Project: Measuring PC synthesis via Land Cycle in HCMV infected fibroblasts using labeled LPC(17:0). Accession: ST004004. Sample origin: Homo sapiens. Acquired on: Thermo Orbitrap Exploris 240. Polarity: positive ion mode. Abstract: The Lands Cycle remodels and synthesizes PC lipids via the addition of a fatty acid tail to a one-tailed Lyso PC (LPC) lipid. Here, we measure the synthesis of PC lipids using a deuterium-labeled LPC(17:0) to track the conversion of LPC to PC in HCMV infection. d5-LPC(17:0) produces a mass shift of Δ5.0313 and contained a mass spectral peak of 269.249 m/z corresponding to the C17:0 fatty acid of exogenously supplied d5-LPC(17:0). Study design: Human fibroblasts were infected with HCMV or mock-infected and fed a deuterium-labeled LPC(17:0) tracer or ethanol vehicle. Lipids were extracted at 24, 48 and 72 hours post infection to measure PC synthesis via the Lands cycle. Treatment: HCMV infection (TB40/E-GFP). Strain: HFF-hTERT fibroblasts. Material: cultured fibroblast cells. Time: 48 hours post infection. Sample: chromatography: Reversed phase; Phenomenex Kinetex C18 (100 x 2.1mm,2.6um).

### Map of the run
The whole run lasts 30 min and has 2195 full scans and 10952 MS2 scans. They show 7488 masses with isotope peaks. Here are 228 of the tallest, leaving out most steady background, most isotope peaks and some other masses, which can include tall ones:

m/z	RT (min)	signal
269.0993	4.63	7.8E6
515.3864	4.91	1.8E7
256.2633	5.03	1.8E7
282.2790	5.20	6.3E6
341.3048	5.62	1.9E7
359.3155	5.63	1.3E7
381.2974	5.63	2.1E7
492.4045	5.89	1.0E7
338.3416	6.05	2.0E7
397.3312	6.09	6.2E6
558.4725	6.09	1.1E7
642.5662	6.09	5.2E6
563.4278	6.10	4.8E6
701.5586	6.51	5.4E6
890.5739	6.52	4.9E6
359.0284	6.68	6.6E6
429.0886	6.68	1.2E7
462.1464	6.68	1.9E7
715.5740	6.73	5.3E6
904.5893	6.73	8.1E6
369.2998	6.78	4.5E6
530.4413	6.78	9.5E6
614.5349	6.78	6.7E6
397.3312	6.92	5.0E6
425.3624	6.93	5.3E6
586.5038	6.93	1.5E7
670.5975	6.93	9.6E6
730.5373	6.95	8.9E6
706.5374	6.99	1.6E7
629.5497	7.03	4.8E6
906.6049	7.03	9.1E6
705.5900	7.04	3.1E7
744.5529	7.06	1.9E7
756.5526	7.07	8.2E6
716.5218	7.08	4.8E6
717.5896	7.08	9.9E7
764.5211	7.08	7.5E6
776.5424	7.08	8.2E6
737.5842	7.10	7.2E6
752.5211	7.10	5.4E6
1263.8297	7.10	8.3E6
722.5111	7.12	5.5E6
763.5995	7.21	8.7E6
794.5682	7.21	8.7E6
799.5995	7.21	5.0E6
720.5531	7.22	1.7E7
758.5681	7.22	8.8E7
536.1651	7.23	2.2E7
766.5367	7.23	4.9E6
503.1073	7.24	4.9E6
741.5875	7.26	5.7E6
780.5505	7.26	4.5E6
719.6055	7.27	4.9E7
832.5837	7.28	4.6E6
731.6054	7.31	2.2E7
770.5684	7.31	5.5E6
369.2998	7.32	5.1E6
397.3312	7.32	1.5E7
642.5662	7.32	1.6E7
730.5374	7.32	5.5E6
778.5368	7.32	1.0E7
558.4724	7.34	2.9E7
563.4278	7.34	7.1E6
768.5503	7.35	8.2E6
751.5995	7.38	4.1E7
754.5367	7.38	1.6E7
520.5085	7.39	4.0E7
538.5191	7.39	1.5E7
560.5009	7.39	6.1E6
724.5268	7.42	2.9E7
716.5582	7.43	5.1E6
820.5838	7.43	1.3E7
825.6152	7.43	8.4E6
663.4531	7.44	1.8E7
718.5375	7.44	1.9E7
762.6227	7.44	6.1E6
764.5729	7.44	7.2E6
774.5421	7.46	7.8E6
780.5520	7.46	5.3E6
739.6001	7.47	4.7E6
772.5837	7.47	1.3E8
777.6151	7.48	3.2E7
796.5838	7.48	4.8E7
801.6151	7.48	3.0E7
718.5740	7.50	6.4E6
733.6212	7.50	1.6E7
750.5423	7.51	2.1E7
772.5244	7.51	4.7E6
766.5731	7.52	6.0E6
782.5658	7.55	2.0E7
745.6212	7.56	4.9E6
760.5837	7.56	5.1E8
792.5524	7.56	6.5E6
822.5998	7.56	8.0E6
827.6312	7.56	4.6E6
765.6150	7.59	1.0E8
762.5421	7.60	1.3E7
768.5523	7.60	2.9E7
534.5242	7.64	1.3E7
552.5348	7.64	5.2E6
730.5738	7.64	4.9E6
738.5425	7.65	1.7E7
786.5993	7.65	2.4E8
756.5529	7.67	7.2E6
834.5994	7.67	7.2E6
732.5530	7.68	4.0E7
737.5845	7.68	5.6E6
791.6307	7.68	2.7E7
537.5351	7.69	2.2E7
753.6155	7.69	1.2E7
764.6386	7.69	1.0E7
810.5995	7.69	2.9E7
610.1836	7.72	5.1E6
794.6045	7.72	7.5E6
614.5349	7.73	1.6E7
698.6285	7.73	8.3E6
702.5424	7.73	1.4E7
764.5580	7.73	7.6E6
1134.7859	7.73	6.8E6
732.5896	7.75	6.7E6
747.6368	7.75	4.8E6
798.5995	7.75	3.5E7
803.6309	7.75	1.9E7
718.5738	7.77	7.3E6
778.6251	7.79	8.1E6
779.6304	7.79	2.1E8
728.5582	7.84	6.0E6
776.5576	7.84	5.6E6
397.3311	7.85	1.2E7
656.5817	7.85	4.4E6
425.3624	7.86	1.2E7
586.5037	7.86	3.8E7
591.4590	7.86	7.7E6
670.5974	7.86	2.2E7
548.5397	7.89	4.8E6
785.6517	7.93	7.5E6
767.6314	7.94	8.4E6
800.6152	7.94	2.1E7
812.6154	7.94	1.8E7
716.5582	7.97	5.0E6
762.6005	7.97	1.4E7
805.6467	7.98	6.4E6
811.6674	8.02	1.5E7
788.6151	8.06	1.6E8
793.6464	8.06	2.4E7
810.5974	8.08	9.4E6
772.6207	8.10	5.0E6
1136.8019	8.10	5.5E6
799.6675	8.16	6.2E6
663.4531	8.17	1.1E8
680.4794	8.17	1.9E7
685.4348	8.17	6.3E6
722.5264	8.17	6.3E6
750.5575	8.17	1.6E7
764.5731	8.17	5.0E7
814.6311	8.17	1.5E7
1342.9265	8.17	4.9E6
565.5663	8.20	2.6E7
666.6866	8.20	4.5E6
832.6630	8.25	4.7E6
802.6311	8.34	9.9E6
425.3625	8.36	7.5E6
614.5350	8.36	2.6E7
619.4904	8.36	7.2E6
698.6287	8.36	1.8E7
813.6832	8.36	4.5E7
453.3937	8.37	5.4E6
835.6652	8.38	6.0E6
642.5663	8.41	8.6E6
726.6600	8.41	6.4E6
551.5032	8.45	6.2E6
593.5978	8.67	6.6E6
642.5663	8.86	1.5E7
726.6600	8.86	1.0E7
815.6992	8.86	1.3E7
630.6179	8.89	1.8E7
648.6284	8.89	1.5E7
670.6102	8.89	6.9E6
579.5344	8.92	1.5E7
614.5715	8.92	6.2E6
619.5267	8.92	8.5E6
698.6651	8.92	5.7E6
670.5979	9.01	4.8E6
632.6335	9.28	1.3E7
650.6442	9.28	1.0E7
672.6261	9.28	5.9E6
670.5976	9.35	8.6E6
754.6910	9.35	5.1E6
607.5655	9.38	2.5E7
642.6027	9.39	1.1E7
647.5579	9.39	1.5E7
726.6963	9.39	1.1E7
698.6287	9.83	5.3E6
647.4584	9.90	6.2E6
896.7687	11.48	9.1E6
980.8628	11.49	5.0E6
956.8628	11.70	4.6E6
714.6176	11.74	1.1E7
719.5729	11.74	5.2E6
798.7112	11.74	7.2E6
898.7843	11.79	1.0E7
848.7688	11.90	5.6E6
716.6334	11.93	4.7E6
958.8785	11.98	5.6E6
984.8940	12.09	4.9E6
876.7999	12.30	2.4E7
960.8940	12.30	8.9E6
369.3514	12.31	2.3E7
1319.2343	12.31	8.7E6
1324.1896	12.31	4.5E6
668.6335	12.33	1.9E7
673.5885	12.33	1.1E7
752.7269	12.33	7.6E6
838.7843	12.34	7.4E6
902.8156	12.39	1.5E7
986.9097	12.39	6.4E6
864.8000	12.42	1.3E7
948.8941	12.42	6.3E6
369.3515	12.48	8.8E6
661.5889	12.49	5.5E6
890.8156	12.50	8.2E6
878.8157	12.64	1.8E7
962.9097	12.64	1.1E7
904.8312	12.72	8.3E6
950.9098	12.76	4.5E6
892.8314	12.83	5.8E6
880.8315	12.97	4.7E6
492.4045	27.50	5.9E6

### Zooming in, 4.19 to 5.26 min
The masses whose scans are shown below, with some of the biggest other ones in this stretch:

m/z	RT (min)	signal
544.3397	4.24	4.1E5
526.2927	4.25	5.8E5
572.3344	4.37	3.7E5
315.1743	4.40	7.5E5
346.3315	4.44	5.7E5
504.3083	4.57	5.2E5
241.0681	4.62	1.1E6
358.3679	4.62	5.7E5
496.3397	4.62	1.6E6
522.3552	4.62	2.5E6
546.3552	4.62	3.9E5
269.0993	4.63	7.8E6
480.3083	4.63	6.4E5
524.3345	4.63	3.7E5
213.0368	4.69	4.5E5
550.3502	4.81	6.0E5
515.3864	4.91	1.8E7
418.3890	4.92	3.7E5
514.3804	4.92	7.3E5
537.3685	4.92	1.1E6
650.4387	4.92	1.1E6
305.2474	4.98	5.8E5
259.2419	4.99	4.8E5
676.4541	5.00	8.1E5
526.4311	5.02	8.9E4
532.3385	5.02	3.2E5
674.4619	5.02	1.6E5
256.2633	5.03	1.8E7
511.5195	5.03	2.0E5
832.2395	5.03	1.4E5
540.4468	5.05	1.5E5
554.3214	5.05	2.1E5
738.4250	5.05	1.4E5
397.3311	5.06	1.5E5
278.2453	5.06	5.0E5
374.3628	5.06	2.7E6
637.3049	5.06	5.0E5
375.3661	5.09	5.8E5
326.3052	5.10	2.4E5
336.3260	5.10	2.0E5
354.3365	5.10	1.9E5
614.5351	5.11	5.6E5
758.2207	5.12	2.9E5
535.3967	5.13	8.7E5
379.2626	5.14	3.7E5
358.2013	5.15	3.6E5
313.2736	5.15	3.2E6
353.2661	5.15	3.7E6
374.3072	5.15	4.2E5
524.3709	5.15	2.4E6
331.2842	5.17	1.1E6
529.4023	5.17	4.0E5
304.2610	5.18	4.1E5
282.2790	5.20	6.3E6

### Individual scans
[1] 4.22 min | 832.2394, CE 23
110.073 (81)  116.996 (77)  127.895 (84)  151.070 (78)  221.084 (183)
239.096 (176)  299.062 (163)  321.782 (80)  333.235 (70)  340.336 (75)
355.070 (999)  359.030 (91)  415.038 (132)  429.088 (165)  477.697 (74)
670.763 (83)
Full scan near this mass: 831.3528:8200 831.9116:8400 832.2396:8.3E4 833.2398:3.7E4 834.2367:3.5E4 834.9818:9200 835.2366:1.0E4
Reads as siloxane background ion. This scan alone may not settle the call. Confidence 0.93.

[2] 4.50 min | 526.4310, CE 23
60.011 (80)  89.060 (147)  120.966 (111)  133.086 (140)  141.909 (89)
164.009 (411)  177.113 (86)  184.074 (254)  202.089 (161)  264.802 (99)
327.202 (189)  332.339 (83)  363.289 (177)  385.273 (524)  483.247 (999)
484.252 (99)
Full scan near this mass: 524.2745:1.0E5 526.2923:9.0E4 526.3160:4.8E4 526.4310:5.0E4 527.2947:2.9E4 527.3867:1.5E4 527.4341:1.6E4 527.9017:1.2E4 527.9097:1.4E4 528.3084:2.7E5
C27H60NO8+; most likely C27H56O8 as [M+NH4]+. No structure assigned. Some main peaks are unassigned, so the spectrum may be mixed. The spectrum may be mixed.

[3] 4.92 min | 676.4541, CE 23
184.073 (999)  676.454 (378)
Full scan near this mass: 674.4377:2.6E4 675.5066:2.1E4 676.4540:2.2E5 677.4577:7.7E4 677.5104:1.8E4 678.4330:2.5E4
C35H67NO9P+; most likely C35H66NO9P as [M+H]+. No structure assigned. Confidence 0.74.
Annotated peaks:
- 676.454 = C35H67NO9P+ precursor
- 184.073 = C5H15NO4P+

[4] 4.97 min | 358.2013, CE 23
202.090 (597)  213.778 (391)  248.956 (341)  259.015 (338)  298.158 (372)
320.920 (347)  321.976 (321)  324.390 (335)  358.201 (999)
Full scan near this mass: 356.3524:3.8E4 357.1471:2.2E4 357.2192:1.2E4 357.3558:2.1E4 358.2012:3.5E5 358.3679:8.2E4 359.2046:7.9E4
Tentative composition C21H28NO4+. This scan alone may not settle the call.

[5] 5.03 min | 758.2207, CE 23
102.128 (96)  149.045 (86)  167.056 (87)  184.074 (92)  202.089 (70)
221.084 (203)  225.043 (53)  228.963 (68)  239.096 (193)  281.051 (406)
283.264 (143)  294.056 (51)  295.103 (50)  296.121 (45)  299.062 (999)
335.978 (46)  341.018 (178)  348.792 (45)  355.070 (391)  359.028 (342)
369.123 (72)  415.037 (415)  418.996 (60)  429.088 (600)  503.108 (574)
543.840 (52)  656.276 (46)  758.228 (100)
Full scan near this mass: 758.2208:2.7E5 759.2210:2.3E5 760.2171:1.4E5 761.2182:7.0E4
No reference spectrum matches. Formula: undetermined.

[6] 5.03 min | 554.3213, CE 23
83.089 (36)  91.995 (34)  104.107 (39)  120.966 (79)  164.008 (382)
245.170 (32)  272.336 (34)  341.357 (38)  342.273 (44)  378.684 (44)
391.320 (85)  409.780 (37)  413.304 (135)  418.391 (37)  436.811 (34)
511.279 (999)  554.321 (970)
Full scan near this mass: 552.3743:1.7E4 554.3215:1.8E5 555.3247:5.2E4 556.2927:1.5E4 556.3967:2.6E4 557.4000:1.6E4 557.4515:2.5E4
Probably PE O-22:3, C27H50NO7P, as [M+Na]+. Confidence 0.87.
Annotated peaks:
- 554.321 = C27H50NNaO7P+ precursor
- 511.279 = C25H45NaO7P+ (loss of C2H5N)
- 391.320 = C25H43O3+
- 164.008 = C2H8NNaO4P+

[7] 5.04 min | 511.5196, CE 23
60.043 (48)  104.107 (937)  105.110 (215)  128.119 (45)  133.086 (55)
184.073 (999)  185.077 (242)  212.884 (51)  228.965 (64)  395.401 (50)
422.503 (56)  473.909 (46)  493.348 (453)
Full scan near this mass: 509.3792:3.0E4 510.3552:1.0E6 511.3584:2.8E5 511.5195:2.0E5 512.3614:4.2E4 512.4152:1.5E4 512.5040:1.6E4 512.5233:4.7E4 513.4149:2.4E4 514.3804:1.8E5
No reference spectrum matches. Formula: undetermined. The spectrum may be mixed.

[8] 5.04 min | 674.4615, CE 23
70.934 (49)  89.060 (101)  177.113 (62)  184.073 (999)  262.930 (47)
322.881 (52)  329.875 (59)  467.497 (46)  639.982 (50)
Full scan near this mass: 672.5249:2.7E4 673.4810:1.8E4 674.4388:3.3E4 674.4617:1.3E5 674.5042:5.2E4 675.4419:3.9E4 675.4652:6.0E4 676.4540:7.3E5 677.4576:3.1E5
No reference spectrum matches. Tentative formulas, best first: C39H64NO8+, score 0.42.

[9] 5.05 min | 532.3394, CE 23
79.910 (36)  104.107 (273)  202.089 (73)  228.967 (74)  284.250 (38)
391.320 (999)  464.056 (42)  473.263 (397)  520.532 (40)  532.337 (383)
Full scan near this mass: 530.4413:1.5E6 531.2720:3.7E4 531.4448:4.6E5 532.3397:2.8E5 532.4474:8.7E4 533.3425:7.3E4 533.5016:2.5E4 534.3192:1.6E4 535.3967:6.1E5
Appears at about the same time as scan 6, and the two masses fit one molecule, C27H50NO7P, as [M+Na]+ there and [M+H]+ here. Fragments are those of a lysophosphatidylethanolamine. Mass fits LPE 22:3, C27H50NO7P, as [M+H]+.
Annotated peaks:
- 532.337 = C27H51NO7P+ precursor
- 391.320 = C25H43O3+

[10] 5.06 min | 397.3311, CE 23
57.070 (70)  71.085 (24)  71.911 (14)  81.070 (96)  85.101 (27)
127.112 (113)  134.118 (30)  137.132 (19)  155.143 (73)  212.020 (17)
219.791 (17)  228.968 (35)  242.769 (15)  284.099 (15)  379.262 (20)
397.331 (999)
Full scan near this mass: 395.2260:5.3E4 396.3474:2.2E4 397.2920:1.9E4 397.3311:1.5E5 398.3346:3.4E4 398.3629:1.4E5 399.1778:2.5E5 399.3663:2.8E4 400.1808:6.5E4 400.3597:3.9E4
Composition C24H45O4+; not identified further. Confidence 0.99.
Ranked candidates for C24H46O5 [M+H-H2O]+:
- 18% [2-(hydroxymethyl)-2-(octanoyloxymethyl)butyl] decanoate, CCCCCCCCCC(=O)OCC(CC)(CO)COC(=O)CCCCCCC
- 82% other
Annotated peaks:
- 397.331 = C24H45O4+ precursor
- 155.143 = C10H19O+
- 137.132 = C10H17+
- 127.112 = C8H15O+
- 85.101 = C6H13+
- 81.070 = C6H9+
- 71.085 = C5H11+
- 57.070 = C4H9+

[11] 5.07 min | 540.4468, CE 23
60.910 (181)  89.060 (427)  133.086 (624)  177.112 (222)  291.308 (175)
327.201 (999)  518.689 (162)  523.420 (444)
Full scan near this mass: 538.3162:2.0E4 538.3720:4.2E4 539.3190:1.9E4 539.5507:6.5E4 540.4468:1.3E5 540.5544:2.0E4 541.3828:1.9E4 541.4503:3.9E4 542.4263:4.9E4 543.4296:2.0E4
C28H62NO8+; most likely C28H58O8 as [M+NH4]+. No structure assigned. Confidence 0.85.
Ranked candidates for C28H58O8 [M+NH4]+:
- 21% CCCCCCCCCCCCCCOCCOCCOCCOCCOCCOCCOCCO
- 6% CCCCCCCCCCCCC(C)OCCOCCOCCOCCOCCOCCOCCO (in silico)
- 73% other
Annotated peaks:
- 523.420 = C28H59O8+ (loss of NH3)
- 327.201 = C14H31O8+

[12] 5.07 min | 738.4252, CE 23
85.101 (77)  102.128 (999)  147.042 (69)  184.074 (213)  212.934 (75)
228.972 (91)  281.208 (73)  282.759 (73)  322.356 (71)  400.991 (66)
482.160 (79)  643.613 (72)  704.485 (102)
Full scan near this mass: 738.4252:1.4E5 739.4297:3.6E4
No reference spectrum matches. Formula: undetermined.

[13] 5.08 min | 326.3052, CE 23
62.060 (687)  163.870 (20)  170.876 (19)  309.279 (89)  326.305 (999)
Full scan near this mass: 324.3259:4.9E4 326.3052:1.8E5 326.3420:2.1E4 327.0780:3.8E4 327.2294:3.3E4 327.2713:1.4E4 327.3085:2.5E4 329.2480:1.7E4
A weak lead: NAE 18:1, C20H39NO2, [M+H]+. Confidence 0.62.
Annotated peaks:
- 326.305 = C20H40NO2+ precursor
- 309.279 = C20H37O2+ (loss of NH3)
- 62.060 = C2H8NO+

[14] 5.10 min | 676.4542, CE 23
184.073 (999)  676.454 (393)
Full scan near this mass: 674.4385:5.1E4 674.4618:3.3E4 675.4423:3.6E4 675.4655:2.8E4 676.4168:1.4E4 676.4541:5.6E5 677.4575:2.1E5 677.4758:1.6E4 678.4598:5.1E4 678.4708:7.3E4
Composition C35H67NO9P+; not identified further. Confidence 0.96. Class: Glycerophospholipids. This scan alone may not settle the call.
Annotated peaks:
- 676.454 = C35H67NO9P+ precursor
- 184.073 = C5H15NO4P+

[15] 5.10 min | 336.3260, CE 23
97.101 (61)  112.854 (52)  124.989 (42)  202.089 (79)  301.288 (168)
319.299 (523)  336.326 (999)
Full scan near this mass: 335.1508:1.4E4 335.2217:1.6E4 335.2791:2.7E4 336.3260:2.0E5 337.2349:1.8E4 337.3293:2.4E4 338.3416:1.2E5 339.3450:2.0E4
Composition C22H42NO+; not identified further. Confidence 0.99.
Annotated peaks:
- 336.326 = C22H42NO+ precursor
- 319.299 = C22H39O+ (loss of NH3)
- 301.288 = C22H37+ (loss of H2O + NH3)
- 97.101 = C7H13+

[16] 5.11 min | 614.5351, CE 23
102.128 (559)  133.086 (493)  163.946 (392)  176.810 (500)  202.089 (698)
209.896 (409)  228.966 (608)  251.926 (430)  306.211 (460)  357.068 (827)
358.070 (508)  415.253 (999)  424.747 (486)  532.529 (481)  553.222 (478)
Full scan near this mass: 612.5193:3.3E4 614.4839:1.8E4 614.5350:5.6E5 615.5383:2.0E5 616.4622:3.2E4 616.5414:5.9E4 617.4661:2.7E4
Composition C36H72NO6+; not identified further. This scan alone may not settle the call. Some main peaks are unassigned, so the spectrum may be mixed.

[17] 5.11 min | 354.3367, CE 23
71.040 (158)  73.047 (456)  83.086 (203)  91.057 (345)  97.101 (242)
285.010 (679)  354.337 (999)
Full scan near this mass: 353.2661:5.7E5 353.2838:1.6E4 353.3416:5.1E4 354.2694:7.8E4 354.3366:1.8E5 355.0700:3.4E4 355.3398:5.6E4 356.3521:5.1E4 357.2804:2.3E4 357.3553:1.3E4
Reads as siloxane background ion. Confidence 0.95.

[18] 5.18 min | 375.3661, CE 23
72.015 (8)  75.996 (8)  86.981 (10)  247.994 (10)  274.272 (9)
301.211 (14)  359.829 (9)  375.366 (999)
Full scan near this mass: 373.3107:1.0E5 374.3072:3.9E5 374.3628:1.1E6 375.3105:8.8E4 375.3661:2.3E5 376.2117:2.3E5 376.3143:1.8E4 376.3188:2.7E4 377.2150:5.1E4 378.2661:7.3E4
Tentative composition C22H48NO3+. What was isolated is the M+1 isotope of that ion.

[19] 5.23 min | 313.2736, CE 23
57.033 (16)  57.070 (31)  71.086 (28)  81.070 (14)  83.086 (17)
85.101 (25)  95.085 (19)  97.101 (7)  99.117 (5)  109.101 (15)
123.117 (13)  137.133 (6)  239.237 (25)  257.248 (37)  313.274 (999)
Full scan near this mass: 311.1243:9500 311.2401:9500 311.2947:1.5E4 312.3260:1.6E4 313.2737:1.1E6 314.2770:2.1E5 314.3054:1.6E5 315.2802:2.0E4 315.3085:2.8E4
Probably MG 16:0, C19H38O4, as [M+H-H2O]+. Confidence 0.89.
Annotated peaks:
- 313.274 = C19H37O3+ precursor
- 257.248 = C16H33O2+ (loss of C3H4O)
- 239.237 = C16H31O+ (loss of C3H6O2)
- 137.133 = C10H17+
- 123.117 = C9H15+
- 109.101 = C8H13+
- 99.117 = C7H15+
- 97.101 = C7H13+
- 95.085 = C7H11+
- 85.101 = C6H13+
- 83.086 = C6H11+
- 81.070 = C6H9+
- 71.086 = C5H11+
- 57.070 = C4H9+
- 57.033 = C3H5O+

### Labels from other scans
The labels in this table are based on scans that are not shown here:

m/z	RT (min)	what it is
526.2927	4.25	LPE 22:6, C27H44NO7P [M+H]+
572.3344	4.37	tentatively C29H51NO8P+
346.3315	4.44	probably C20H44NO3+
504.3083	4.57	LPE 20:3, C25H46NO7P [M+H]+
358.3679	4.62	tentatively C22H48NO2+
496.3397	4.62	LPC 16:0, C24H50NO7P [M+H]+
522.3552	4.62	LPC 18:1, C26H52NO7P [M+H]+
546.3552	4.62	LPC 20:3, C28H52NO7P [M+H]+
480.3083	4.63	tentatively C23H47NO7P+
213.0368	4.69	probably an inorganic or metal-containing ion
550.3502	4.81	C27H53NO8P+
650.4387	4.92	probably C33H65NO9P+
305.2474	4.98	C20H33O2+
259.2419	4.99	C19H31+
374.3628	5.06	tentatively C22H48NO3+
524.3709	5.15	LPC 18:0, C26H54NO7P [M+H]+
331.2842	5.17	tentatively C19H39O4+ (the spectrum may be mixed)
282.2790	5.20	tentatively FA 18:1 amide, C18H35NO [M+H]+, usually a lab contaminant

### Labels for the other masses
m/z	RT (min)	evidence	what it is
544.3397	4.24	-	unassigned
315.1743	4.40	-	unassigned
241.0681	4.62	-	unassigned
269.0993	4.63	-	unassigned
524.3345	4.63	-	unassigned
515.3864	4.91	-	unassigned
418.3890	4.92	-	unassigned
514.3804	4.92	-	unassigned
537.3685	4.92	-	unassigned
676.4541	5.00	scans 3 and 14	probably C35H66NO9P [M+H]+
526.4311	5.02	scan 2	probably C27H56O8 [M+NH4]+ (the spectrum may be mixed)
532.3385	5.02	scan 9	LPE 22:3, C27H50NO7P [M+H]+
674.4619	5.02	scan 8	unassigned
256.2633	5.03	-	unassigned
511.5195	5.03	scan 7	unassigned
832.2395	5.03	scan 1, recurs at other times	probably a siloxane background ion (perhaps background, or a peak's tail)
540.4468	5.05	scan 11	probably C28H58O8 [M+NH4]+
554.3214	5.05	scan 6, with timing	probably [M+Na]+ of the molecule that gives 532.3385 (LPE 22:3)
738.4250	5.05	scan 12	unassigned
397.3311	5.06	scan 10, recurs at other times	C24H45O4+ (perhaps background, or a peak's tail)
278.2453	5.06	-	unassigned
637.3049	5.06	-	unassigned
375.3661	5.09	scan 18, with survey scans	probably an isotope peak of 374.3628
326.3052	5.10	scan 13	tentatively NAE 18:1, C20H39NO2 [M+H]+
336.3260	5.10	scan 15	C22H42NO+
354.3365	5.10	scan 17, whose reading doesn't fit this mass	unassigned
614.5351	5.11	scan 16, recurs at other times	probably C36H72NO6+ (the spectrum may be mixed) (perhaps background, or a peak's tail)
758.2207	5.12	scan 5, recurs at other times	unassigned (perhaps background, or a peak's tail)
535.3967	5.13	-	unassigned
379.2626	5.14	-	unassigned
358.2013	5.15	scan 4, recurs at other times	tentatively C21H28NO4+ (perhaps background, or a peak's tail)
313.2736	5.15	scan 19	likely MG 16:0, C19H38O4 [M+H-H2O]+
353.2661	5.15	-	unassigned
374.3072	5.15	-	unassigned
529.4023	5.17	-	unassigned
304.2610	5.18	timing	probably [M+Na]+ of the molecule that gives 282.2790 (tentatively FA 18:1 amide), usually a lab contaminant

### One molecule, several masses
- At 5.02 min, 2 masses probably come from one molecule, LPE 22:3 (C27H50NO7P): 532.3385 [M+H]+ and 554.3214 [M+Na]+.
- At 5.20 min, 2 masses probably come from one molecule, tentatively FA 18:1 amide (C18H35NO), usually a lab contaminant: 282.2790 [M+H]+ and 304.2610 [M+Na]+.